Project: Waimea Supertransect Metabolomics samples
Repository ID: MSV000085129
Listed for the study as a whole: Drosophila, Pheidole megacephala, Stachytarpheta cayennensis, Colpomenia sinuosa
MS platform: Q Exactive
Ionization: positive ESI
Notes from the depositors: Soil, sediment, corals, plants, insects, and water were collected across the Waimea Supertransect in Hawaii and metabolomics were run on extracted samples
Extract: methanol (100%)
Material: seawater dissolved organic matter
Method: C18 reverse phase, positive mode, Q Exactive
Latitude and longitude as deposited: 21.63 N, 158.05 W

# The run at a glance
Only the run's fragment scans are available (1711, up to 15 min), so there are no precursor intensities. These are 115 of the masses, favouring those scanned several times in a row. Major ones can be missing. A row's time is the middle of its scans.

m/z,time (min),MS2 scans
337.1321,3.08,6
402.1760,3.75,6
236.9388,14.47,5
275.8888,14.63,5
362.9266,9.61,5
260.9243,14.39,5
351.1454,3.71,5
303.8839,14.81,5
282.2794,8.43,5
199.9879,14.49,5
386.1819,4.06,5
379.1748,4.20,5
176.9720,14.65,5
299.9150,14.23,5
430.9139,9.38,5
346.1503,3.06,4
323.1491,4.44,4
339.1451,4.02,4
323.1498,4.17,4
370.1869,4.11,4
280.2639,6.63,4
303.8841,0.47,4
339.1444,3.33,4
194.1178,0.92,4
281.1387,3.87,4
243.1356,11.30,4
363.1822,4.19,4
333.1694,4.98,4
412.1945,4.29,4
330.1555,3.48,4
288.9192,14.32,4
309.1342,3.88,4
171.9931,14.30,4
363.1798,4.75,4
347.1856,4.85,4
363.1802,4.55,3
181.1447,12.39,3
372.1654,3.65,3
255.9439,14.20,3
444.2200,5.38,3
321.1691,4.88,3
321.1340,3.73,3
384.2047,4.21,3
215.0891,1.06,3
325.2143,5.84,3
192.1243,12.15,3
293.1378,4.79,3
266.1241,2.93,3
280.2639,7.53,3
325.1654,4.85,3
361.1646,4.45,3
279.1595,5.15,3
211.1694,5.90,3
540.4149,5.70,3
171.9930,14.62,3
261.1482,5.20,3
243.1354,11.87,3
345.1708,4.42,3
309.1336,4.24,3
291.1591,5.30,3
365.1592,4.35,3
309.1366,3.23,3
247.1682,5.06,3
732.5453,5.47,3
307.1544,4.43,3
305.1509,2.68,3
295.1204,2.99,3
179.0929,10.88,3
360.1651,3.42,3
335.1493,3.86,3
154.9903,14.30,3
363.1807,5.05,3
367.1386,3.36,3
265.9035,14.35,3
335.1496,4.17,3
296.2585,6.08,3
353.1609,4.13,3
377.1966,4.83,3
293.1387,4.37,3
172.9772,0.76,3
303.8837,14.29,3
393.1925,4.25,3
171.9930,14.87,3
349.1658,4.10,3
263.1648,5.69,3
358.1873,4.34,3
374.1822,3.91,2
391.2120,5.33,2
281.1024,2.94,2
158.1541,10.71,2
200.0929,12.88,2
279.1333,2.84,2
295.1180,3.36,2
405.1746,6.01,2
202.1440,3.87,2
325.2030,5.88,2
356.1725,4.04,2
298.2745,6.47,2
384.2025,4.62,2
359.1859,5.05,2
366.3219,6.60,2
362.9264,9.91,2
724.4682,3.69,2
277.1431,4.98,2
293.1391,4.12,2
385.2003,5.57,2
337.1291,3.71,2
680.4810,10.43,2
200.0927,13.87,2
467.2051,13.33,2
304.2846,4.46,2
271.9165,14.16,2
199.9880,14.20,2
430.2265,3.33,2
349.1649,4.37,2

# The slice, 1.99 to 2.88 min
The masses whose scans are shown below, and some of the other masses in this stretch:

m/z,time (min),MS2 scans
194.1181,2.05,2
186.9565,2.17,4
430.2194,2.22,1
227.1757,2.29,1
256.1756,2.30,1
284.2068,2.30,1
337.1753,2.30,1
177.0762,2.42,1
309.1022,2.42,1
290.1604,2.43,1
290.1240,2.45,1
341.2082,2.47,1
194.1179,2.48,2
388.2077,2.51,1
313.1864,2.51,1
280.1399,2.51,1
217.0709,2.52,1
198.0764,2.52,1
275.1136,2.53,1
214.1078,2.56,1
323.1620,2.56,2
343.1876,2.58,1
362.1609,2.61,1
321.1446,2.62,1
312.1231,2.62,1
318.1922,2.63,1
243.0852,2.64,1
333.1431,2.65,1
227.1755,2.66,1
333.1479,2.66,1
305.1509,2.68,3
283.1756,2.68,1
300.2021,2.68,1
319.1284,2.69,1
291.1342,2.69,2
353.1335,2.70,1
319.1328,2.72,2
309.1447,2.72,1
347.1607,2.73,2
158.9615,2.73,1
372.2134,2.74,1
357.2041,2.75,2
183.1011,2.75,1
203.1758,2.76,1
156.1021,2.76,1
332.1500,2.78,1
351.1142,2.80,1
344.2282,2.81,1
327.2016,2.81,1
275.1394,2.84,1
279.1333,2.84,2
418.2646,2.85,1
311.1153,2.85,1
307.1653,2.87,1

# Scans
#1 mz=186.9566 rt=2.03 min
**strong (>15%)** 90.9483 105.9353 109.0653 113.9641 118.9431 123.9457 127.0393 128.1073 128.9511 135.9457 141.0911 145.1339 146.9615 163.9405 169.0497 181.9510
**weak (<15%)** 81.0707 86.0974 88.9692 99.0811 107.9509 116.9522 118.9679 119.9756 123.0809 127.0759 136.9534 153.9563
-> Likely inorganic or metal-containing ion. Estimated probability 0.80.

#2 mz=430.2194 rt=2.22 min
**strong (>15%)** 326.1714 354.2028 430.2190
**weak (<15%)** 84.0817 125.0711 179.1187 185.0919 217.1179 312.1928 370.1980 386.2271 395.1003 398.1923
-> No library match. Formula candidates: C19H32N3O8+, score 0.17.

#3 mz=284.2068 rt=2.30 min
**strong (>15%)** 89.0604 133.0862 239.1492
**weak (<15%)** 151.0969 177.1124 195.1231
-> [M+NH4]+ of C12H26O6; best candidate, uncertain: 3,6,9,12,15-Pentaoxaheptadecan-1-ol, CCOCCOCCOCCOCCOCCO. Estimated probability 0.55. Class: Organooxygen compounds.
Peak formulas, by exact mass: m/z 89.0604 C4H9O2+ | m/z 133.0862 C6H13O3+ | m/z 151.0969 C6H15O4+ | m/z 195.1231 C8H19O5+ (C4H11NO lost) | m/z 239.1492 C10H23O6+ (C2H7N lost)
Ranked candidates for C12H26O6 [M+NH4]+: 3,6,9,12,15-Pentaoxaheptadecan-1-ol, CCOCCOCCOCCOCCOCCO: 55% | none of these: 45%

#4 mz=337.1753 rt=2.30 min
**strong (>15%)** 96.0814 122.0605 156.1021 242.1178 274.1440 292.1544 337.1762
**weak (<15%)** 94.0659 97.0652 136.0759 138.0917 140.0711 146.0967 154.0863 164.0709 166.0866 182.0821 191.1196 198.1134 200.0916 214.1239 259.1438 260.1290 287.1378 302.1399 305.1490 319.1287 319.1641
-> Best ion formula, uncertain: C17H25N2O5+. Estimated probability 0.79.
Peak formulas, by exact mass: m/z 94.0659 C6H8N+ | m/z 96.0814 C6H10N+ | m/z 97.0652 C6H9O+ | m/z 122.0605 C7H8NO+ | m/z 136.0759 C8H10NO+ | m/z 138.0917 C8H12NO+ | m/z 140.0711 C7H10NO2+ | m/z 146.0967 C10H12N+ | m/z 154.0863 C8H12NO2+ | m/z 156.1021 C8H14NO2+ | m/z 164.0709 C9H10NO2+ | m/z 166.0866 C9H12NO2+ | m/z 182.0821 C9H12NO3+ | m/z 191.1196 C11H15N2O+ | m/z 198.1134 C10H16NO3+ | m/z 200.0916 C9H14NO4+ | m/z 214.1239 C14H16NO+ | m/z 242.1178 C15H16NO2+ | m/z 260.1290 C15H18NO3+ (C2H7NO2 lost) | m/z 274.1440 C16H20NO3+ (CH5NO2 lost) | m/z 292.1544 C16H22NO4+ (CH3NO lost) | m/z 302.1399 C17H20NO4+ (H2O + NH3 lost) | m/z 337.1762 C17H25N2O5+ precursor

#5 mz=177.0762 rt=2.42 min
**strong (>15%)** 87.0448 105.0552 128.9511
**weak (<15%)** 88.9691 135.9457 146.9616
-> Likely formula C7H12O5 ([M+H]+, ion C7H13O5+). Estimated probability 0.86.
Peak formulas, by exact mass: m/z 87.0448 C4H7O2+ (C3H6O3 lost) | m/z 105.0552 C4H9O3+ (C3H4O2 lost)
Ranked candidates for C7H12O5 [M+H]+: 2-(3-hydroxybutanoyloxy)propanoic acid, CC(O)CC(=O)OC(C)C(=O)O (in silico): 8% | (1-methoxy-1-oxopropan-2-yl) 2-hydroxypropanoate, COC(=O)C(C)OC(=O)C(C)O: 7% | 3-(3-hydroxypropanoyloxy)butanoic acid, CC(CC(=O)O)OC(=O)CCO: 6% | 3-(3-hydroxybutanoyloxy)propanoic acid, CC(O)CC(=O)OCCC(=O)O: 4% | none of these: 75%

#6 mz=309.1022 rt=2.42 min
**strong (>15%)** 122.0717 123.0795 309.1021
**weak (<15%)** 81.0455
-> Best ion formula, uncertain: C13H17N4O3S+. Estimated probability 0.66.
Peak formulas, by exact mass: m/z 81.0455 C4H5N2+ | m/z 122.0717 C6H8N3+ | m/z 123.0795 C6H9N3+• | m/z 309.1021 C13H17N4O3S+ precursor
Ranked candidates: cycotiamine, CC(=C1CCOC(=O)S1)N(C=O)Cc1cnc(C)nc1N as [M+H]+: 30% | Cc1ncc(C[n+]2csc(CCOC(=O)O)c2C)c(N)n1 as [M]+ (in silico): 6% | none of these: 64%

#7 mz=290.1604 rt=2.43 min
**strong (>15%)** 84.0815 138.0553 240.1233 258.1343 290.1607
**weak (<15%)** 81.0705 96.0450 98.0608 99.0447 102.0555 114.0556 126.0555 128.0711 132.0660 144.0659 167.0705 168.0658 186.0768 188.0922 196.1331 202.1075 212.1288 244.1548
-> Likely formula C13H23NO6 ([M+H]+, ion C13H24NO6+). Estimated probability 0.89.
Peak formulas, by exact mass: m/z 81.0705 C6H9+ | m/z 84.0815 C5H10N+ | m/z 96.0450 C5H6NO+ | m/z 98.0608 C5H8NO+ | m/z 99.0447 C5H7O2+ | m/z 102.0555 C4H8NO2+ | m/z 114.0556 C5H8NO2+ | m/z 126.0555 C6H8NO2+ | m/z 128.0711 C6H10NO2+ | m/z 132.0660 C5H10NO3+ | m/z 138.0553 C7H8NO2+ | m/z 144.0659 C6H10NO3+ | m/z 186.0768 C8H12NO4+ | m/z 188.0922 C8H14NO4+ | m/z 196.1331 C11H18NO2+ (C2H6O4 lost) | m/z 202.1075 C9H16NO4+ (C4H8O2 lost) | m/z 212.1288 C11H18NO3+ (C2H6O3 lost) | m/z 240.1233 C12H18NO4+ | m/z 244.1548 C12H22NO4+ (CH2O2 lost) | m/z 258.1343 C12H20NO5+ (CH4O lost) | m/z 290.1607 C13H24NO6+ precursor

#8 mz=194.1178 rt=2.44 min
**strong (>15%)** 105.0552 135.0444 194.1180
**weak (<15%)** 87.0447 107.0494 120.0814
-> Composition C11H16NO2+; not identified further. Estimated probability 0.99.
Peak formulas, by exact mass: m/z 87.0447 C4H7O2+ | m/z 107.0494 C7H7O+ (C4H9NO lost) | m/z 120.0814 C8H10N+ (C3H6O2 lost) | m/z 135.0444 C8H7O2+ (C3H9N lost) | m/z 194.1180 C11H16NO2+ precursor

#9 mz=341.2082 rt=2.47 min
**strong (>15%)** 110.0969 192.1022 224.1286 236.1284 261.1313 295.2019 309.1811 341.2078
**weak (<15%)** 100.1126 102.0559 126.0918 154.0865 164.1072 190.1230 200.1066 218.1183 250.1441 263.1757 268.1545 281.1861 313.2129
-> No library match. Formula candidates: C17H29N2O5+, score 0.65. If right, neutral C17H28N2O5, [M+H]+. Assuming C17H29N2O5+: assigned product ions: 313.2129 C16H29N2O4+, 309.1811 C16H25N2O4+, 295.2019 C16H27N2O3+, 281.1861 C15H25N2O3+, 268.1545 C14H22NO4+, 263.1757 C15H23N2O2+, 250.1441 C14H20NO3+, 236.1284 C13H18NO3+, 224.1286 C12H18NO3+, 192.1022 C11H14NO2+, 190.1230 C12H16NO+, 164.1072 C10H14NO+, 154.0865 C8H12NO2+, 126.0918 C7H12NO+, 110.0969 C7H12N+, 102.0559 C4H8NO2+, 100.1126 C6H14N+.

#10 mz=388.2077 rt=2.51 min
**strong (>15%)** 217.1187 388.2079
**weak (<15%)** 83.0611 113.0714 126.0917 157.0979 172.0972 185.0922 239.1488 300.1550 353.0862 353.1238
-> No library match. Formula candidates: C17H30N3O7+, score 0.27. Low-mass fragments fit 157.0979 C7H13N2O2+, 113.0714 C5H9N2O+, 83.0611 C4H7N2+.

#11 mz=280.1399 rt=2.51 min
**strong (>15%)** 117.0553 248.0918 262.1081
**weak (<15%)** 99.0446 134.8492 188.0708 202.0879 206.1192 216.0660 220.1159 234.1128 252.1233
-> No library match. Formula: undetermined. Low-mass fragments fit 117.0553 C5H9O3+, 99.0446 C5H7O2+.

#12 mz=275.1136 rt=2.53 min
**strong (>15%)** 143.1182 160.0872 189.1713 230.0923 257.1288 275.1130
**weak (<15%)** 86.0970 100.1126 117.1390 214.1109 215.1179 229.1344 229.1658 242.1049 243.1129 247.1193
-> Best ion formula, uncertain: C12H19O7+. This scan alone may not settle the call. Some main peaks are unassigned, so the spectrum may be mixed.

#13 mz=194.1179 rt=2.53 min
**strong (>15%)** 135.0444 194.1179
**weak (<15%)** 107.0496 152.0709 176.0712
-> Likely formula C11H15NO2 ([M+H]+, ion C11H16NO2+). Estimated probability 0.84.
Peak formulas, by exact mass: m/z 107.0496 C7H7O+ (C4H9NO lost) | m/z 135.0444 C8H7O2+ (C3H9N lost) | m/z 152.0709 C8H10NO2+ (C3H6 lost) | m/z 194.1179 C11H16NO2+ precursor
Ranked candidates for C11H15NO2 [M+H]+: 2-phenyl-2-(propylamino)acetic acid, CCCNC(C(=O)O)c1ccccc1: 13% | 2-phenyl-2-(trimethylazaniumyl)acetate, C[N+](C)(C)C(C(=O)[O-])c1ccccc1: 7% | none of these: 80%

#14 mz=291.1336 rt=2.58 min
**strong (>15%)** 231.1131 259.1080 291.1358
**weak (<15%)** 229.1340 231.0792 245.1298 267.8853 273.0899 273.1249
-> Composition C15H19N2O4+; not identified further. Estimated probability 1.00.
Peak formulas, by exact mass: m/z 229.1340 C14H17N2O+ (CH2O3 lost) | m/z 231.1131 C13H15N2O2+ (C2H4O2 lost) | m/z 245.1298 C14H17N2O2+ (CH2O2 lost) | m/z 259.1080 C14H15N2O3+ (CH4O lost) | m/z 273.1249 C15H17N2O3+ (H2O lost) | m/z 291.1358 C15H19N2O4+ precursor

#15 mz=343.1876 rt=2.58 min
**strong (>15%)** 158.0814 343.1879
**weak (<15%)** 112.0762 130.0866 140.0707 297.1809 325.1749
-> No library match. Formula candidates: C16H27N2O6+, score 0.85. If right, neutral C16H26N2O6, [M+H]+. Assuming C16H27N2O6+: fragment formulas: 297.1809 C15H25N2O4+, 158.0814 C7H12NO3+, 140.0707 C7H10NO2+, 130.0866 C6H12NO2+, 112.0762 C6H10NO+.

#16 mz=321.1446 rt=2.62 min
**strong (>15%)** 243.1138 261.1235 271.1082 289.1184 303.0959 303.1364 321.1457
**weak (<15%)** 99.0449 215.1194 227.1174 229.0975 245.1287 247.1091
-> Likely formula C16H20N2O5 ([M+H]+, ion C16H21N2O5+). Estimated probability 0.74.
Peak formulas, by exact mass: m/z 99.0449 C5H7O2+ | m/z 215.1194 C13H15N2O+ | m/z 229.0975 C13H13N2O2+ (C3H8O3 lost) | m/z 243.1138 C14H15N2O2+ (C2H6O3 lost) | m/z 245.1287 C14H17N2O2+ (C2H4O3 lost) | m/z 247.1091 C13H15N2O3+ (C3H6O2 lost) | m/z 261.1235 C14H17N2O3+ (C2H4O2 lost) | m/z 271.1082 C15H15N2O3+ | m/z 289.1184 C15H17N2O4+ (CH4O lost) | m/z 303.1364 C16H19N2O4+ (H2O lost) | m/z 321.1457 C16H21N2O5+ precursor

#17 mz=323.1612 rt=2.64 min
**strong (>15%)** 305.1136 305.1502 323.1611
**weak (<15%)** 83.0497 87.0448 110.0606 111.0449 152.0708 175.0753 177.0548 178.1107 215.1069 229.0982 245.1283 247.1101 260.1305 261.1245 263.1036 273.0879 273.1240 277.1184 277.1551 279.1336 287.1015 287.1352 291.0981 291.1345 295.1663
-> Best ion formula, uncertain: C16H23N2O5+. This scan alone may not settle the call. Estimated probability 0.54.
Peak formulas, by exact mass: m/z 83.0497 C5H7O+ | m/z 87.0448 C4H7O2+ | m/z 110.0606 C6H8NO+ | m/z 111.0449 C6H7O2+ | m/z 152.0708 C8H10NO2+ | m/z 175.0753 C11H11O2+ | m/z 177.0548 C10H9O3+ | m/z 178.1107 C10H14N2O+• | m/z 215.1069 C14H15O2+ | m/z 229.0982 C13H13N2O2+ | m/z 245.1283 C14H17N2O2+ (C2H6O3 lost) | m/z 260.1305 C15H18NO3+ (CH5NO2 lost) | m/z 261.1245 C14H17N2O3+ (C2H6O2 lost) | m/z 263.1036 C13H15N2O4+ (C3H8O lost) | m/z 273.1240 C15H17N2O3+ | m/z 277.1184 C14H17N2O4+ (C2H6O lost) | m/z 277.1551 C15H21N2O3+ (CH2O2 lost) | m/z 279.1336 C14H19N2O4+ (C2H4O lost) | m/z 291.1345 C15H19N2O4+ (CH4O lost) | m/z 295.1663 C15H23N2O4+ (CO lost) | m/z 305.1502 C16H21N2O4+ (H2O lost) | m/z 323.1611 C16H23N2O5+ precursor

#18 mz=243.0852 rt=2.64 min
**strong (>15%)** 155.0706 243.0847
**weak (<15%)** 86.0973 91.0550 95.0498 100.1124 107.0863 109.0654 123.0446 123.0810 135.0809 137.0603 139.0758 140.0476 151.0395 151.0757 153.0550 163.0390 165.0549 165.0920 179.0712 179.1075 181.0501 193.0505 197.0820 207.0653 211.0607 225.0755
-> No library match. Formula candidates: C10H12N4NaO2+, score 0.15. Mass differences fit H2O to 225.0755, CH4O to 211.0607, 2 H2O to 207.0653. Low-mass fragments fit 135.0809 C9H11O+, 123.0810 C8H11O+, 123.0446 C7H7O2+, 109.0654 C7H9O+, 107.0863 C8H11+, 95.0498 C6H7O+, 91.0550 C7H7+. Possible markers: 91.0550 (benzyl or tropylium).

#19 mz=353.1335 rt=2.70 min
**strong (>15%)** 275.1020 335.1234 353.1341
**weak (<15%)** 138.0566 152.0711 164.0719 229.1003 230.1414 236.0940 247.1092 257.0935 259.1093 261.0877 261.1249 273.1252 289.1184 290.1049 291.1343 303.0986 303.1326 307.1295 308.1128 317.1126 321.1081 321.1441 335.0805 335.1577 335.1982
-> Likely formula C16H20N2O7 ([M+H]+, ion C16H21N2O7+). This scan alone may not settle the call. Estimated probability 0.73.
Peak formulas, by exact mass: m/z 152.0711 C8H10NO2+ | m/z 164.0719 C9H10NO2+ | m/z 247.1092 C13H15N2O3+ | m/z 257.0935 C14H13N2O3+ | m/z 259.1093 C14H15N2O3+ (C2H6O4 lost) | m/z 261.0877 C13H13N2O4+ (C3H8O3 lost) | m/z 261.1249 C14H17N2O3+ (C2H4O4 lost) | m/z 273.1252 C15H17N2O3+ (CH4O4 lost) | m/z 275.1020 C11H17NO7+• | m/z 289.1184 C15H17N2O4+ (CH2O2 + H2O lost) | m/z 290.1049 C15H16NO5+ (CH5NO2 lost) | m/z 291.1343 C15H19N2O4+ (CH2O3 lost) | m/z 303.0986 C15H15N2O5+ | m/z 307.1295 C15H19N2O5+ (CH2O2 lost) | m/z 308.1128 C15H18NO6+ (CH3NO lost) | m/z 321.1081 C15H17N2O6+ (CH4O lost) | m/z 335.1234 C16H19N2O6+ (H2O lost) | m/z 353.1341 C16H21N2O7+ precursor

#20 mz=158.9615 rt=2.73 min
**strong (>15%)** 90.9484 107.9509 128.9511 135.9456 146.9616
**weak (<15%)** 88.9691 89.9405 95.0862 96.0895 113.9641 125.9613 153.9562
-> Likely salt cluster ion. Estimated probability 0.80.

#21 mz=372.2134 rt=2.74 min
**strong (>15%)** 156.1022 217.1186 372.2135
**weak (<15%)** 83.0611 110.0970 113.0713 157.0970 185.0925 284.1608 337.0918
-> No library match. Formula candidates: C17H30N3O6+, score 0.43. Low-mass fragments fit 113.0713 C5H9N2O+, 110.0970 C7H12N+, 83.0611 C4H7N2+.

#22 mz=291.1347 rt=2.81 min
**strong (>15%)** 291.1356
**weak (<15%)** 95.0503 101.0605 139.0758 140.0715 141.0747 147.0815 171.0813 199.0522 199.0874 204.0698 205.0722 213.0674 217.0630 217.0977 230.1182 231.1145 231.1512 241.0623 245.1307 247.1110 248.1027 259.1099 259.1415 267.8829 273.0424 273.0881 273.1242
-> Best ion formula, uncertain: C15H19N2O4+. Estimated probability 0.60.
Peak formulas, by exact mass: m/z 95.0503 C6H7O+ | m/z 101.0605 C5H9O2+ | m/z 139.0758 C8H11O2+ | m/z 140.0715 C7H10NO2+ | m/z 147.0815 C10H11O+ | m/z 171.0813 C12H11O+ | m/z 199.0874 C12H11N2O+ (C3H8O3 lost) | m/z 204.0698 C14H8N2+• | m/z 213.0674 C12H9N2O2+ | m/z 217.0977 C12H13N2O2+ (C3H6O2 lost) | m/z 230.1182 C14H16NO2+ (CH3NO2 lost) | m/z 231.1145 C13H15N2O2+ (C2H4O2 lost) | m/z 259.1099 C14H15N2O3+ (CH4O lost) | m/z 273.1242 C15H17N2O3+ (H2O lost) | m/z 291.1356 C15H19N2O4+ precursor

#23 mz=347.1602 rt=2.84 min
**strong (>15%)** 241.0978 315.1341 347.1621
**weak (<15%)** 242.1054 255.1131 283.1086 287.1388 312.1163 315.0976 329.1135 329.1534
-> Tentatively COc1cc(-c2nc3c(n2O)C(=O)CC(C)(C)C3)cc(OC)c1OC or a related isomer (C18H22N2O5, [M+H]+). Estimated probability 0.50.
Peak formulas, by exact mass: m/z 241.0978 C14H13N2O2+ | m/z 255.1131 C15H15N2O2+ (C3H8O3 lost) | m/z 283.1086 C16H15N2O3+ | m/z 287.1388 C16H19N2O3+ (C2H4O2 lost) | m/z 315.1341 C17H19N2O4+ (CH4O lost) | m/z 347.1621 C18H23N2O5+ precursor

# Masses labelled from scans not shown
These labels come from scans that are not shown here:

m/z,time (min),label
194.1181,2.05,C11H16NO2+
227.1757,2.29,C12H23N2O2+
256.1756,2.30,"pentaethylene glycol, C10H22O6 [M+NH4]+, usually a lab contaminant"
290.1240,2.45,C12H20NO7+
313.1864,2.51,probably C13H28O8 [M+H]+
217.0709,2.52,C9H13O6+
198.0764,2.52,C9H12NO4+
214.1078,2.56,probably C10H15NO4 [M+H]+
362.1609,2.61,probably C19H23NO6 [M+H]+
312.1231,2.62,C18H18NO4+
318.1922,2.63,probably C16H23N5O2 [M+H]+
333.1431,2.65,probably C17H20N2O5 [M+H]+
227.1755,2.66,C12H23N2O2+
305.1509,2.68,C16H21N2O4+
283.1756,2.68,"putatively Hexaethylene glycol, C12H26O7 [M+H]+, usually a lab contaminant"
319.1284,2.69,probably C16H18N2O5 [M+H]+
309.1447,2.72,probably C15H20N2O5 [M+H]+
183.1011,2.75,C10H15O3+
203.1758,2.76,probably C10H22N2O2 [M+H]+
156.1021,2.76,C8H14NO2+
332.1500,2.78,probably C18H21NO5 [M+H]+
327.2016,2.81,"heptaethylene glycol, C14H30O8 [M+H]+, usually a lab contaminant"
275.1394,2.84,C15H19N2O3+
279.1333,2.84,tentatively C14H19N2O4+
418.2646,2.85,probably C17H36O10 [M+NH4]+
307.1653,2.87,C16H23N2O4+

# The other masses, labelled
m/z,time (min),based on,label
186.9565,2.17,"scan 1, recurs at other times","probably an inorganic or metal-containing ion (perhaps background, or a peak's tail)"
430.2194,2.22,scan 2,not assigned
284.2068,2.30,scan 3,"tentatively 3,6,9,12,15-Pentaoxaheptadecan-1-ol, C12H26O6 [M+NH4]+, usually a lab contaminant"
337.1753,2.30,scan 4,tentatively C17H25N2O5+
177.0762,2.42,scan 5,probably C7H12O5 [M+H]+
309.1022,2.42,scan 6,tentatively C13H17N4O3S+
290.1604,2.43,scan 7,probably C13H23NO6 [M+H]+
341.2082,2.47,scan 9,not assigned
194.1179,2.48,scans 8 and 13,probably C11H15NO2 [M+H]+
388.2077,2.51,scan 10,not assigned
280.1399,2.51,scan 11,not assigned
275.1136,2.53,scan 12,tentatively C12H19O7+ (the spectrum may be mixed)
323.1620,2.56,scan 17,tentatively C16H23N2O5+
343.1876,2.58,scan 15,not assigned
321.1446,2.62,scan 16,probably C16H20N2O5 [M+H]+
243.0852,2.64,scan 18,not assigned
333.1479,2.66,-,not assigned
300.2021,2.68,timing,"probably [M+NH4]+ of the molecule that gives 283.1756 (putatively Hexaethylene glycol), usually a lab contaminant"
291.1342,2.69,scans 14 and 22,C15H19N2O4+
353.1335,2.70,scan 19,probably C16H20N2O7 [M+H]+
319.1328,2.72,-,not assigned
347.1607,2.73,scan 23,"tentatively COc1cc(-c2nc3c(n2O)C(=O)CC(C)(C)C3)cc(OC)c1OC or an isomer, C18H22N2O5 [M+H]+"
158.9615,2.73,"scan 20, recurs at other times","probably a salt cluster ion (perhaps background, or a peak's tail)"
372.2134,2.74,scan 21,not assigned
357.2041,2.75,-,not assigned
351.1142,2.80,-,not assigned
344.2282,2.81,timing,"probably [M+NH4]+ of the molecule that gives 327.2016 (heptaethylene glycol), usually a lab contaminant"
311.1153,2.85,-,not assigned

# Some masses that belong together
- At 2.68 min, 2 masses probably come from one molecule, putatively Hexaethylene glycol (C12H26O7), usually a lab contaminant: 283.1756 [M+H]+ and 300.2021 [M+NH4]+.
- At 2.81 min, 2 masses probably come from one molecule, heptaethylene glycol (C14H30O8), usually a lab contaminant: 327.2016 [M+H]+ and 344.2282 [M+NH4]+.